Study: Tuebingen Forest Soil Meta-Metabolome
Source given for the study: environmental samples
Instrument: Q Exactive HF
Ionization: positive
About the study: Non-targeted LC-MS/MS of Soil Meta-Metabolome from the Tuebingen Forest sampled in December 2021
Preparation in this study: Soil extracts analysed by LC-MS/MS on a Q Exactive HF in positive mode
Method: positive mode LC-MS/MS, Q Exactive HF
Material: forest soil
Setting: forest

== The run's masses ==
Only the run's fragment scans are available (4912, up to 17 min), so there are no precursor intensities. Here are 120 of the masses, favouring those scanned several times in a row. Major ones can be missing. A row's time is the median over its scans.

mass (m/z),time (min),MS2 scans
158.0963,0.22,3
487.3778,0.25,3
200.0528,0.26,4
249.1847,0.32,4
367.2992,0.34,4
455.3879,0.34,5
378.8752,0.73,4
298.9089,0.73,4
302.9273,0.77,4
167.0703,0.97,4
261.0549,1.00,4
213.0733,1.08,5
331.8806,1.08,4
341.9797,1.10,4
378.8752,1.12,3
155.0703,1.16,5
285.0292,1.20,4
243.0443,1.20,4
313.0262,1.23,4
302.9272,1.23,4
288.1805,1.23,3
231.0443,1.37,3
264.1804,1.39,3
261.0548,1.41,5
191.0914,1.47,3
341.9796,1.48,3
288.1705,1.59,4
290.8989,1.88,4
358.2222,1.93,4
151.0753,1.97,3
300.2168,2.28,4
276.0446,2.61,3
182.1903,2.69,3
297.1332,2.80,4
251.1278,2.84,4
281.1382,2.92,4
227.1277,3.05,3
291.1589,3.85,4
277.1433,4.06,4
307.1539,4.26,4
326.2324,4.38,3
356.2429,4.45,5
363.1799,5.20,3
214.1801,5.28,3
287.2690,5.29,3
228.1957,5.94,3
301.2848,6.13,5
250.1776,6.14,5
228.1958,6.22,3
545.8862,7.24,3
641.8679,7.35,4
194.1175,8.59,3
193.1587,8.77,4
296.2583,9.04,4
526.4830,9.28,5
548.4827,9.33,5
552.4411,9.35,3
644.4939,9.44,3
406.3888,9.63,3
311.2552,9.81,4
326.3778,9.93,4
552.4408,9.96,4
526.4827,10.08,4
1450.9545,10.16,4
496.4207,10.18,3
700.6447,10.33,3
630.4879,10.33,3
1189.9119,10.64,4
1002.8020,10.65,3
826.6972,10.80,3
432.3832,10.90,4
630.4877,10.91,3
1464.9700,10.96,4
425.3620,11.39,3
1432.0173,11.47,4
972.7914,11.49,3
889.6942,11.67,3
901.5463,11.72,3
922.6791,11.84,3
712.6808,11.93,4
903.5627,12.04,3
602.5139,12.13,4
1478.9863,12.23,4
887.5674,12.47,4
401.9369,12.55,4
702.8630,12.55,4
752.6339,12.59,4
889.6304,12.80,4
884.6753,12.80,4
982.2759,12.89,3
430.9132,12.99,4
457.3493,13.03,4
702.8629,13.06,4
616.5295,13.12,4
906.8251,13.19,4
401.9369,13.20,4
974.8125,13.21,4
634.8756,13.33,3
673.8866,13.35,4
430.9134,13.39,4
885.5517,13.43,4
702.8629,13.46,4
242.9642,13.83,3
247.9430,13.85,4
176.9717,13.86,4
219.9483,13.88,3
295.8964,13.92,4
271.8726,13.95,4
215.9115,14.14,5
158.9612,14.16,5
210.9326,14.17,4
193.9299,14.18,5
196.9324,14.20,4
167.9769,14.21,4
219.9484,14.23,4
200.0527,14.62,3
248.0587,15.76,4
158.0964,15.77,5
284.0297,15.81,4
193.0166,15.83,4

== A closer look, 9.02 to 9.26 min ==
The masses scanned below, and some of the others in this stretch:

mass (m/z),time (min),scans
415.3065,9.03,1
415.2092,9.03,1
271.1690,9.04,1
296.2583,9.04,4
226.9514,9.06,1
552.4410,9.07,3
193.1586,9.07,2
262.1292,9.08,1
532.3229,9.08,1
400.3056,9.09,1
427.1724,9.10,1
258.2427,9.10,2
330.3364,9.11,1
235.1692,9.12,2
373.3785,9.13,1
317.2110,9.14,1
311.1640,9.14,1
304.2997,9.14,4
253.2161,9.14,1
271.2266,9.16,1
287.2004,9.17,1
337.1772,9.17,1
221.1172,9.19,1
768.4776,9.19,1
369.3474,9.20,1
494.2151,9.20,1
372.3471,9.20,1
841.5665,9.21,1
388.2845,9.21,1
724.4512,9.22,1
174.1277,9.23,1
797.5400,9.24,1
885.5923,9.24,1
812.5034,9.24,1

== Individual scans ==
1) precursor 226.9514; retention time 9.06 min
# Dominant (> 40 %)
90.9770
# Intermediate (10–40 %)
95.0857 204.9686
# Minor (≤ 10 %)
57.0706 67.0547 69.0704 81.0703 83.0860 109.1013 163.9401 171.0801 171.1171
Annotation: Likely salt cluster ion.

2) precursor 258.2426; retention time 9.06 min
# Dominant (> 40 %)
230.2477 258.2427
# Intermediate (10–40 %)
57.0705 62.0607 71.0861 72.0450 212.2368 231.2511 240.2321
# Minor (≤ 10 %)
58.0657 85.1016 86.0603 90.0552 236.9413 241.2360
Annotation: Ion C15H32NO2+, likely [M+H]+ of C15H31NO2; structure open. Class: Carboxylic acids and derivatives.
Assigned peaks: 57.0705 C4H9+ | 58.0657 C3H8N+ | 62.0607 C2H8NO+ loss of C13H24O | 71.0861 C5H11+ loss of C10H21NO2 | 72.0450 C3H6NO+ loss of C12H26O | 85.1016 C6H13+ loss of C9H19NO2 | 86.0603 C4H8NO+ loss of C11H24O | 90.0552 C3H8NO2+ loss of C12H24 | 212.2368 C14H30N+ loss of CH2O2 | 230.2477 C14H32NO+ loss of CO | 240.2321 C15H30NO+ loss of H2O | 258.2427 C15H32NO2+ (precursor)
Candidates for C15H31NO2 [M+H]+, with the chance of each: CCCCCCCCCCCCN(C=O)CCO (in silico) 20% | not listed 80%

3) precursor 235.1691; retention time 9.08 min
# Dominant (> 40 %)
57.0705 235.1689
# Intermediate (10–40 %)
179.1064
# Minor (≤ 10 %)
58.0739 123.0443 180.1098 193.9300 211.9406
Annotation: [M+H]+ of C15H22O2, probably 3,5-Ditert-butyl-4-hydroxybenzaldehyde, CC(C)(C)c1cc(C=O)cc(C(C)(C)C)c1O.
Assigned peaks: 57.0705 C4H9+ (piece *C(C)(C)C) | 123.0443 C7H7O2+ loss of C8H16 | 179.1064 C11H15O2+ (piece *c1cc(C=O)cc(C(C)(C)C)c1O) | 235.1689 C15H23O2+ (precursor)
Candidates for C15H22O2 [M+H]+, with the chance of each: 3,5-Ditert-butyl-4-hydroxybenzaldehyde, CC(C)(C)c1cc(C=O)cc(C(C)(C)C)c1O 87% | 3,5-Di-tert-butylsalicylaldehyde, CC(C)(C)c1cc(C=O)c(O)c(C(C)(C)C)c1 6% | not listed 7%

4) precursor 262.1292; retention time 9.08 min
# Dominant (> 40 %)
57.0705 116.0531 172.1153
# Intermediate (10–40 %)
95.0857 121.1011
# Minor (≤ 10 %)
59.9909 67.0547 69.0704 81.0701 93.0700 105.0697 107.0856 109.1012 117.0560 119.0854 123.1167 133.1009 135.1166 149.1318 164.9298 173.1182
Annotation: Ion C12H24NOS2+, likely [M+H]+ of C12H23NOS2; structure open.
Assigned peaks: 57.0705 C4H9+ | 59.9909 CH2NS+ | 67.0547 C5H7+ loss of C7H17NOS2 | 69.0704 C5H9+ loss of C7H15NOS2 | 81.0701 C6H9+ loss of C6H15NOS2 | 93.0700 C7H9+ | 95.0857 C7H11+ loss of C5H13NOS2 | 105.0697 C8H9+ | 107.0856 C8H11+ | 109.1012 C8H13+ loss of C4H11NOS2 | 116.0531 C5H10NS+ loss of C7H14OS | 119.0854 C9H11+ | 123.1167 C9H15+ loss of C3H9NOS2 | 135.1166 C10H15+ | 149.1318 C11H17+ | 172.1153 C9H18NS+ loss of C3H6OS
Candidates for C12H23NOS2 [M+H]+, with the chance of each: CCCCN(CCCC)C(=S)SCC(C)=O (in silico) 15% | CCCCN(CCCC)C(=S)SCC1CO1 (in silico) 3% | not listed 82%

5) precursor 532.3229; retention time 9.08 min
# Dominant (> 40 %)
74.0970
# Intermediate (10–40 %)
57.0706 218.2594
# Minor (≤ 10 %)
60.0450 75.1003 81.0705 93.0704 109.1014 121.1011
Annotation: By mass alone: 93.0704 C7H9+, 74.0970 C4H12N+, 60.0450 C2H6NO+.

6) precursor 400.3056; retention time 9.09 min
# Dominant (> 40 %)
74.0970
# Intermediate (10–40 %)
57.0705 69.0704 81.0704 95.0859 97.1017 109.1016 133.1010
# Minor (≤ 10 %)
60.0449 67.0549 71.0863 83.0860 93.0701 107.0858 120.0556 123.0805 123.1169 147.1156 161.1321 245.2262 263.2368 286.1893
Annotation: Ion formula C22H42NO5+; adduct and structure open.
Assigned peaks: 57.0705 C4H9+ | 60.0449 C2H6NO+ | 67.0549 C5H7+ | 69.0704 C5H9+ | 71.0863 C5H11+ | 74.0970 C4H12N+ | 81.0704 C6H9+ | 83.0860 C6H11+ | 93.0701 C7H9+ | 95.0859 C7H11+ | 97.1017 C7H13+ | 107.0858 C8H11+ | 109.1016 C8H13+ | 123.0805 C8H11O+ | 123.1169 C9H15+ | 161.1321 C12H17+ | 263.2368 C18H31O+ loss of C4H11NO4

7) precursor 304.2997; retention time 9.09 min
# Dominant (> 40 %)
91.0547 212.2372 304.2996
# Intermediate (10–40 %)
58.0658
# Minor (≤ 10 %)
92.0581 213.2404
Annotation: [M]+ of C21H38N: Benzododecinium, CCCCCCCCCCCC[N+](C)(C)Cc1ccccc1, or an isomer much like it. Class: Benzene and substituted derivatives.
Assigned peaks: 58.0658 C3H8N+ | 91.0547 C7H7+ | 212.2372 C14H30N+ loss of C7H8 | 304.2996 C21H38N+ (precursor)

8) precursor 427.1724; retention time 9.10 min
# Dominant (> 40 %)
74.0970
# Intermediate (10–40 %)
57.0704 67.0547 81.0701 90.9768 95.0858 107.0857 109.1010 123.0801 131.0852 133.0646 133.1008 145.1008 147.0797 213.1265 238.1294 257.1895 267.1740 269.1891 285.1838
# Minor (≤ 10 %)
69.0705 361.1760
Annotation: Tentative composition C22H28NaO7+.

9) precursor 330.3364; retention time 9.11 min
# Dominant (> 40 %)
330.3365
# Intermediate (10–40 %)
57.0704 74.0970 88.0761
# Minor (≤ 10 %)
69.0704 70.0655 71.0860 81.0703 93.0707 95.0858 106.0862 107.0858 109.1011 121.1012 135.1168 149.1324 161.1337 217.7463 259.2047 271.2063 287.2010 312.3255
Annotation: Ion formula C20H44NO2+; adduct and structure open.
Assigned peaks: 57.0704 C4H9+ | 69.0704 C5H9+ | 71.0860 C5H11+ | 81.0703 C6H9+ | 93.0707 C7H9+ | 95.0858 C7H11+ | 107.0858 C8H11+ | 109.1011 C8H13+ | 135.1168 C10H15+ | 149.1324 C11H17+ | 330.3365 C20H44NO2+ (precursor)

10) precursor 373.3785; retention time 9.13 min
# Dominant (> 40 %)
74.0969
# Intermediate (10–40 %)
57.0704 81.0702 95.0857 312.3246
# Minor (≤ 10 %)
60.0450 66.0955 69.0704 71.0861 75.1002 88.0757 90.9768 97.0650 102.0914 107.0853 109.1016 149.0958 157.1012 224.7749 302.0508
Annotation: Tentative composition C22H49N2O2+. This ion alone may not settle the call.
Assigned peaks: 57.0704 C4H9+ | 60.0450 C2H6NO+ | 69.0704 C5H9+ | 71.0861 C5H11+ | 74.0969 C4H12N+ | 81.0702 C6H9+ | 88.0757 C4H10NO+ | 95.0857 C7H11+ | 97.0650 C6H9O+ | 102.0914 C5H12NO+ | 107.0853 C8H11+ | 109.1016 C8H13+

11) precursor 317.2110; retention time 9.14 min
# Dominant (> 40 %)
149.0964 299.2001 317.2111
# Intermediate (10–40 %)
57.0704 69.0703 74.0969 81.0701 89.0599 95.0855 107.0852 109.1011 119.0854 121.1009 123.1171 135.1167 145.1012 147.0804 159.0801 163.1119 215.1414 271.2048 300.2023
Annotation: Tentatively CC(C)(O)c1ccc2c(c1)CCC1C(C)(C(=O)O)CCCC21C (C20H28O3, [M+H]+).
Assigned peaks: 57.0704 C4H9+ | 69.0703 C5H9+ | 81.0701 C6H9+ | 95.0855 C7H11+ | 107.0852 C8H11+ | 109.1011 C8H13+ | 119.0854 C9H11+ loss of C11H18O3 | 123.1171 C9H15+ loss of C11H14O3 | 135.1167 C10H15+ loss of C10H14O3 | 145.1012 C11H13+ loss of C9H16O3 | 147.0804 C10H11O+ loss of C10H18O2 | 149.0964 C10H13O+ loss of C10H16O2 | 159.0801 C11H11O+ loss of C9H18O2 | 163.1119 C11H15O+ loss of C9H14O2 | 317.2111 C20H29O3+ (precursor)
Candidates for C20H28O3 [M+H]+, with the chance of each: CC(C)(O)c1ccc2c(c1)CCC1C(C)(C(=O)O)CCCC21C 61% | C=CC1(C)CC2CCC3C(C)(C(=O)O)CCCC3(C)C2=CC1=O 13% | CC(C)c1ccc2c(c1)C(O)CC1C(C)(C(=O)O)CCCC21C 6% | C=C1C(=O)C23CCC1CC2C1(C)CCCC(C)(C(=O)O)C1CC3 5% | Majusanic acid E, CC(CO)c1ccc2c(c1)CCC1C(C)(C(=O)O)CCCC21C 3% | not listed 12%

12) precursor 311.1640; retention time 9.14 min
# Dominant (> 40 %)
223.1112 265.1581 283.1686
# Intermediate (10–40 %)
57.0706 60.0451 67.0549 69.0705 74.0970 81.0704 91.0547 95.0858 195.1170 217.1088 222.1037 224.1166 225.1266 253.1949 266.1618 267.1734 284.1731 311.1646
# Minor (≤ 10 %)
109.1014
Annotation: Ion formula C20H23O3+; adduct and structure open.

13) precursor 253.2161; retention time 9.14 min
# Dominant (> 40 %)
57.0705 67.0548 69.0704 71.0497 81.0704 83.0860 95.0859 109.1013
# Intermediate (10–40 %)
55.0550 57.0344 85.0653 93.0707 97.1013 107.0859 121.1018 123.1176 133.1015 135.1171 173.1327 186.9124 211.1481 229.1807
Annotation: Ion formula C16H29O2+; adduct and structure open. Class: Fatty Acyls.
Assigned peaks: 55.0550 C4H7+ loss of C12H22O2 | 57.0344 C3H5O+ loss of C13H24O | 57.0705 C4H9+ loss of C12H20O2 | 67.0548 C5H7+ loss of C11H22O2 | 69.0704 C5H9+ loss of C11H20O2 | 71.0497 C4H7O+ loss of C12H22O | 81.0704 C6H9+ loss of C10H20O2 | 83.0860 C6H11+ loss of C10H18O2 | 85.0653 C5H9O+ loss of C11H20O | 93.0707 C7H9+ loss of C9H20O2 | 95.0859 C7H11+ loss of C9H18O2 | 97.1013 C7H13+ loss of C9H16O2 | 107.0859 C8H11+ loss of C8H18O2 | 109.1013 C8H13+ loss of C8H16O2 | 123.1176 C9H15+ loss of C7H14O2 | 135.1171 C10H15+ loss of C6H14O2 | 173.1327 C13H17+

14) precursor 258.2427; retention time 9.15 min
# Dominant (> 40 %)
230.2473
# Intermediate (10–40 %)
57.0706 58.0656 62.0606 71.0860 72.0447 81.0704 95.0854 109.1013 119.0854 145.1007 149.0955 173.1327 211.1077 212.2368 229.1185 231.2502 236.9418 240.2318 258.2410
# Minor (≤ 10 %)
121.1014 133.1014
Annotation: Ion formula C15H32NO2+; adduct and structure open.
Assigned peaks: 57.0706 C4H9+ | 58.0656 C3H8N+ | 62.0606 C2H8NO+ loss of C13H24O | 71.0860 C5H11+ loss of C10H21NO2 | 72.0447 C3H6NO+ loss of C12H26O | 81.0704 C6H9+ | 95.0854 C7H11+ | 109.1013 C8H13+ | 119.0854 C9H11+ | 212.2368 C14H30N+ loss of CH2O2 | 230.2473 C14H32NO+ loss of CO | 240.2318 C15H30NO+ loss of H2O | 258.2410 C15H32NO2+ (precursor)

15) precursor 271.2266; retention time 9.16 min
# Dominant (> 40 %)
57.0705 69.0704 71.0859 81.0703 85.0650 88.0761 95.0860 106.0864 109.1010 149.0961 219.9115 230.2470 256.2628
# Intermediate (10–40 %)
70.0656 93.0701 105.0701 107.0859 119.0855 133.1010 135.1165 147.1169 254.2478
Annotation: By mass alone: 109.1010 C8H13+, 95.0860 C7H11+, 85.0650 C5H9O+, 81.0703 C6H9+, 71.0859 C5H11+, 70.0656 C4H8N+, 69.0704 C5H9+.

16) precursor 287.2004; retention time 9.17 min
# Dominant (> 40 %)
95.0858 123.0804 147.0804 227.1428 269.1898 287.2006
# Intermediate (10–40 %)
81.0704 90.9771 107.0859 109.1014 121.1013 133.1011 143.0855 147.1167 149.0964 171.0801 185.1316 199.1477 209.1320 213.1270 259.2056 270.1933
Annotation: Ion formula C19H27O2+; adduct and structure open.
Assigned peaks: 81.0704 C6H9+ | 95.0858 C7H11+ loss of C12H16O2 | 107.0859 C8H11+ loss of C11H16O2 | 109.1014 C8H13+ loss of C11H14O2 | 123.0804 C8H11O+ loss of C11H16O | 143.0855 C11H11+ loss of C8H16O2 | 147.0804 C10H11O+ loss of C9H16O | 147.1167 C11H15+ loss of C8H12O2 | 149.0964 C10H13O+ loss of C9H14O | 171.0801 C12H11O+ loss of C7H16O | 199.1477 C15H19+ loss of C4H8O2 | 209.1320 C16H17+ | 213.1270 C15H17O+ loss of C4H10O | 227.1428 C16H19O+ loss of C3H8O | 259.2056 C18H27O+ loss of CO | 269.1898 C19H25O+ loss of H2O | 287.2006 C19H27O2+ (precursor)

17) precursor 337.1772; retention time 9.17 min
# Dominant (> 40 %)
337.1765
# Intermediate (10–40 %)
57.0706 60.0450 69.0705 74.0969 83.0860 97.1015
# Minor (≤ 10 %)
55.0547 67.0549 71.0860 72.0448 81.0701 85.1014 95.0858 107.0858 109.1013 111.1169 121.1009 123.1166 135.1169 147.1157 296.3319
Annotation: Ion C20H26NaO3+, likely [M+Na]+ of C20H26O3; structure open.
Assigned peaks: 55.0547 C4H7+ | 57.0706 C4H9+ | 67.0549 C5H7+ | 69.0705 C5H9+ | 71.0860 C5H11+ | 81.0701 C6H9+ | 83.0860 C6H11+ | 85.1014 C6H13+ | 95.0858 C7H11+ | 97.1015 C7H13+ | 107.0858 C8H11+ | 109.1013 C8H13+ | 111.1169 C8H15+ | 123.1166 C9H15+ | 135.1169 C10H15+ | 337.1765 C20H26NaO3+ (precursor)
Candidates for C20H26O3 [M+Na]+, with the chance of each: CC(C)c1ccc2c(c1)C(=O)CC1C(C)(C(=O)O)CCCC21C 13% | not listed 87%

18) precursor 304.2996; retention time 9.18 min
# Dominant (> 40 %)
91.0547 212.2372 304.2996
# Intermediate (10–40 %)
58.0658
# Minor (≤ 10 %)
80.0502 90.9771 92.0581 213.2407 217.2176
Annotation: [M]+ of C21H38N: Benzododecinium, CCCCCCCCCCCC[N+](C)(C)Cc1ccccc1, or an isomer much like it. Class: Benzene and substituted derivatives.
Assigned peaks: 58.0658 C3H8N+ | 80.0502 C5H6N+ | 91.0547 C7H7+ | 212.2372 C14H30N+ loss of C7H8 | 304.2996 C21H38N+ (precursor)

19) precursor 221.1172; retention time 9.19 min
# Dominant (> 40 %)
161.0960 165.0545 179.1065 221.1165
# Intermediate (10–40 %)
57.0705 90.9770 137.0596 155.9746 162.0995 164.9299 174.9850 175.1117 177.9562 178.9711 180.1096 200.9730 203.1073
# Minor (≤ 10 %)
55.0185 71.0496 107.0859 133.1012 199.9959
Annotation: Ion C13H17O3+, likely [M+H]+ of C13H16O3; structure open.
Assigned peaks: 55.0185 C3H3O+ loss of C10H14O2 | 57.0705 C4H9+ loss of C9H8O3 | 71.0496 C4H7O+ loss of C9H10O2 | 107.0859 C8H11+ loss of C5H6O3 | 137.0596 C8H9O2+ loss of C5H8O | 161.0960 C11H13O+ loss of C2H4O2 | 165.0545 C9H9O3+ loss of C4H8 | 175.1117 C12H15O+ loss of CH2O2 | 179.1065 C11H15O2+ loss of C2H2O | 203.1073 C13H15O2+ loss of H2O | 221.1165 C13H17O3+ (precursor)
Candidates for C13H16O3 [M+H]+, with the chance of each: 1-(5-Acetyl-2-hydroxyphenyl)-3-methylbutan-1-one, CC(=O)c1ccc(O)c(C(=O)CC(C)C)c1 10% | 7-tert-butyl-1-oxaspiro[4.5]deca-6,9-diene-2,8-dione, CC(C)(C)C1=CC2(C=CC1=O)CCC(=O)O2 3% | not listed 87%

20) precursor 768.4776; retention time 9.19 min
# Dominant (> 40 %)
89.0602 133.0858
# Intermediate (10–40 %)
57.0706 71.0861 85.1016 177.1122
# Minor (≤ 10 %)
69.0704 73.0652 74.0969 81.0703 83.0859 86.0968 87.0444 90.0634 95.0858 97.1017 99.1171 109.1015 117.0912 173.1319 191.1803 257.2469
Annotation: By mass alone: 117.0912 C6H13O2+, 89.0602 C4H9O2+, 87.0444 C4H7O2+, 85.1016 C6H13+, 83.0859 C6H11+, 74.0969 C4H12N+, 73.0652 C4H9O+, 71.0861 C5H11+, 69.0704 C5H9+.

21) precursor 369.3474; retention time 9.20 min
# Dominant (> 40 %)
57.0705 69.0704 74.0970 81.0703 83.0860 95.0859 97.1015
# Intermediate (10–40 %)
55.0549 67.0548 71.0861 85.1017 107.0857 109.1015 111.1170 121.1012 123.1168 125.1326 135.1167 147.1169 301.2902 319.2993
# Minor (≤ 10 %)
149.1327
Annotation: Tentative composition C22H45N2O2+. This ion alone may not settle the call.
Assigned peaks: 55.0549 C4H7+ | 57.0705 C4H9+ | 67.0548 C5H7+ | 69.0704 C5H9+ | 71.0861 C5H11+ | 74.0970 C4H12N+ | 81.0703 C6H9+ | 83.0860 C6H11+ | 85.1017 C6H13+ | 95.0859 C7H11+ | 97.1015 C7H13+ | 107.0857 C8H11+ | 109.1015 C8H13+ | 111.1170 C8H15+ | 123.1168 C9H15+ | 125.1326 C9H17+ | 135.1167 C10H15+ | 147.1169 C11H15+ | 149.1327 C11H17+

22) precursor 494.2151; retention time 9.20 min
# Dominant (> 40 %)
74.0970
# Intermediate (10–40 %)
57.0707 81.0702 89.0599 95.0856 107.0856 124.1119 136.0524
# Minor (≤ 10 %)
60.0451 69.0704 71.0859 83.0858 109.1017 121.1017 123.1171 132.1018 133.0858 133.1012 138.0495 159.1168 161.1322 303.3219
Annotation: Ranked ion formulas (unconfirmed): C21H37NO10P+ 0.15. By mass alone: 159.1168 C12H15+, 132.1018 C6H14NO2+, 124.1119 C8H14N+, 123.1171 C9H15+, 109.1017 C8H13+, 107.0856 C8H11+, 95.0856 C7H11+, 89.0599 C4H9O2+, 83.0858 C6H11+, 81.0702 C6H9+, 74.0970 C4H12N+, 71.0859 C5H11+, 69.0704 C5H9+.

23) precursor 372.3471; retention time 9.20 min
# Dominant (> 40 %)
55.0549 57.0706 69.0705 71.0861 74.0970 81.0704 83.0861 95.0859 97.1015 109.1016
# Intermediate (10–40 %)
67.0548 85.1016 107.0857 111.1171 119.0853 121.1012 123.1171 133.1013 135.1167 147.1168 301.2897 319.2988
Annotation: Ion formula C22H46NO3+; adduct and structure open.
Assigned peaks: 55.0549 C4H7+ | 57.0706 C4H9+ | 67.0548 C5H7+ | 69.0705 C5H9+ | 71.0861 C5H11+ | 81.0704 C6H9+ | 83.0861 C6H11+ | 85.1016 C6H13+ | 95.0859 C7H11+ | 97.1015 C7H13+ | 107.0857 C8H11+ | 109.1016 C8H13+ | 111.1171 C8H15+ | 119.0853 C9H11+ | 123.1171 C9H15+ | 135.1167 C10H15+ | 147.1168 C11H15+ | 301.2897 C22H37+

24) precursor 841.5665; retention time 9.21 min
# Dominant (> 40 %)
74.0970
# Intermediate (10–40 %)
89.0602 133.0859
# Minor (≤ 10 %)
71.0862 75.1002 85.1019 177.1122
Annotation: By mass alone: 89.0602 C4H9O2+, 74.0970 C4H12N+.

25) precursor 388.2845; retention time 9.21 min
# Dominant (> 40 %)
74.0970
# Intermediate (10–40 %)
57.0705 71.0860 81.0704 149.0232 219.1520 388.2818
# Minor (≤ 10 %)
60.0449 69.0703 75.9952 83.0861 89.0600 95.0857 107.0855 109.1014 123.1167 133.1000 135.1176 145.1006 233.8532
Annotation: Ion formula C24H38NO3+; adduct and structure open.
Assigned peaks: 57.0705 C4H9+ | 60.0449 C2H6NO+ | 69.0703 C5H9+ | 71.0860 C5H11+ | 74.0970 C4H12N+ | 81.0704 C6H9+ | 83.0861 C6H11+ | 95.0857 C7H11+ | 107.0855 C8H11+ | 109.1014 C8H13+ | 123.1167 C9H15+ | 135.1176 C10H15+ | 145.1006 C11H13+ | 149.0232 C8H5O3+ | 388.2818 C24H38NO3+ (precursor)

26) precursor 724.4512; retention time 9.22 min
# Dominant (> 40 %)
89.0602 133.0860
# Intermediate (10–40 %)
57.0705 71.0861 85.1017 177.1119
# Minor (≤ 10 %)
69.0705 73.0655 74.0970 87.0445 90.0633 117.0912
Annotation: [M+NH4]+ of C32H66O14S; a weak lead is CCCCCCCCCCCCOCCOCCOCCOCCOCCOCCOCCOCCOCCOCCOS(=O)(=O)O or something close to it. Class: Organic sulfuric acids and derivatives.
Assigned peaks: 57.0705 C4H9+ | 69.0705 C5H9+ | 71.0861 C5H11+ | 73.0655 C4H9O+ | 85.1017 C6H13+ | 87.0445 C4H7O2+ | 89.0602 C4H9O2+ | 117.0912 C6H13O2+ | 177.1119 C8H17O4+

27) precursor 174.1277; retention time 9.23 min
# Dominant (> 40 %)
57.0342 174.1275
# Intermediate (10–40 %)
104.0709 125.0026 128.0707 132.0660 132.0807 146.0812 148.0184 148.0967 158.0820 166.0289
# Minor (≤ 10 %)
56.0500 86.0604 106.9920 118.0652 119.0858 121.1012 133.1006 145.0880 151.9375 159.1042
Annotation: Tentative composition C12H16N+. Much of the strong signal is not assigned to this ion.

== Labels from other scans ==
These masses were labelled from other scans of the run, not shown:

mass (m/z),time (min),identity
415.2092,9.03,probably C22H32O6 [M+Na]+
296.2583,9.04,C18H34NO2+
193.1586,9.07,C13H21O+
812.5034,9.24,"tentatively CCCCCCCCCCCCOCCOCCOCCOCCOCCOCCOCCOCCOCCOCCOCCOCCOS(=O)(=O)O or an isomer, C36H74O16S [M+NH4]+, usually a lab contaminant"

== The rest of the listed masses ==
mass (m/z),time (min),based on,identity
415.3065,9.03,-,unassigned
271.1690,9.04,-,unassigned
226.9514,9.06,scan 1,probably a salt cluster ion
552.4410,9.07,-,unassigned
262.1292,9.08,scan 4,probably C12H23NOS2 [M+H]+
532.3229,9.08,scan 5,unassigned
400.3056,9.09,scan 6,C22H42NO5+
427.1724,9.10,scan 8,tentatively C22H28NaO7+
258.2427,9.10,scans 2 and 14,probably C15H31NO2 [M+H]+
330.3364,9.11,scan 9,C20H44NO2+
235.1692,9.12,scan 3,"likely 3,5-Ditert-butyl-4-hydroxybenzaldehyde, C15H22O2 [M+H]+, usually a lab contaminant"
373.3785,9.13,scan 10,tentatively C22H49N2O2+
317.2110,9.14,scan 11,"tentatively CC(C)(O)c1ccc2c(c1)CCC1C(C)(C(=O)O)CCCC21C, C20H28O3 [M+H]+"
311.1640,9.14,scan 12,probably C20H23O3+
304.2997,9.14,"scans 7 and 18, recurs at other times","Benzododecinium or an isomer, C21H38N [M]+, usually a lab contaminant (perhaps background, or a peak's tail)"
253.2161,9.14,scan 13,C16H29O2+
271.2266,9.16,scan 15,unassigned
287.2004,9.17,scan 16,C19H27O2+
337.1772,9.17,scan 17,probably C20H26O3 [M+Na]+
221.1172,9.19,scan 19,probably C13H16O3 [M+H]+
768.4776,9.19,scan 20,unassigned
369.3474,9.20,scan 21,tentatively C22H45N2O2+
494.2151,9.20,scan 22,unassigned
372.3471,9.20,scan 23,C22H46NO3+
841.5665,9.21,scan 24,unassigned
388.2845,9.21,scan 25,C24H38NO3+
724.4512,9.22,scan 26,"tentatively CCCCCCCCCCCCOCCOCCOCCOCCOCCOCCOCCOCCOCCOCCOS(=O)(=O)O or an isomer, C32H66O14S [M+NH4]+, usually a lab contaminant"
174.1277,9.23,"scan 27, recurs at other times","tentatively C12H16N+ (the spectrum may be mixed) (perhaps background, or a peak's tail)"
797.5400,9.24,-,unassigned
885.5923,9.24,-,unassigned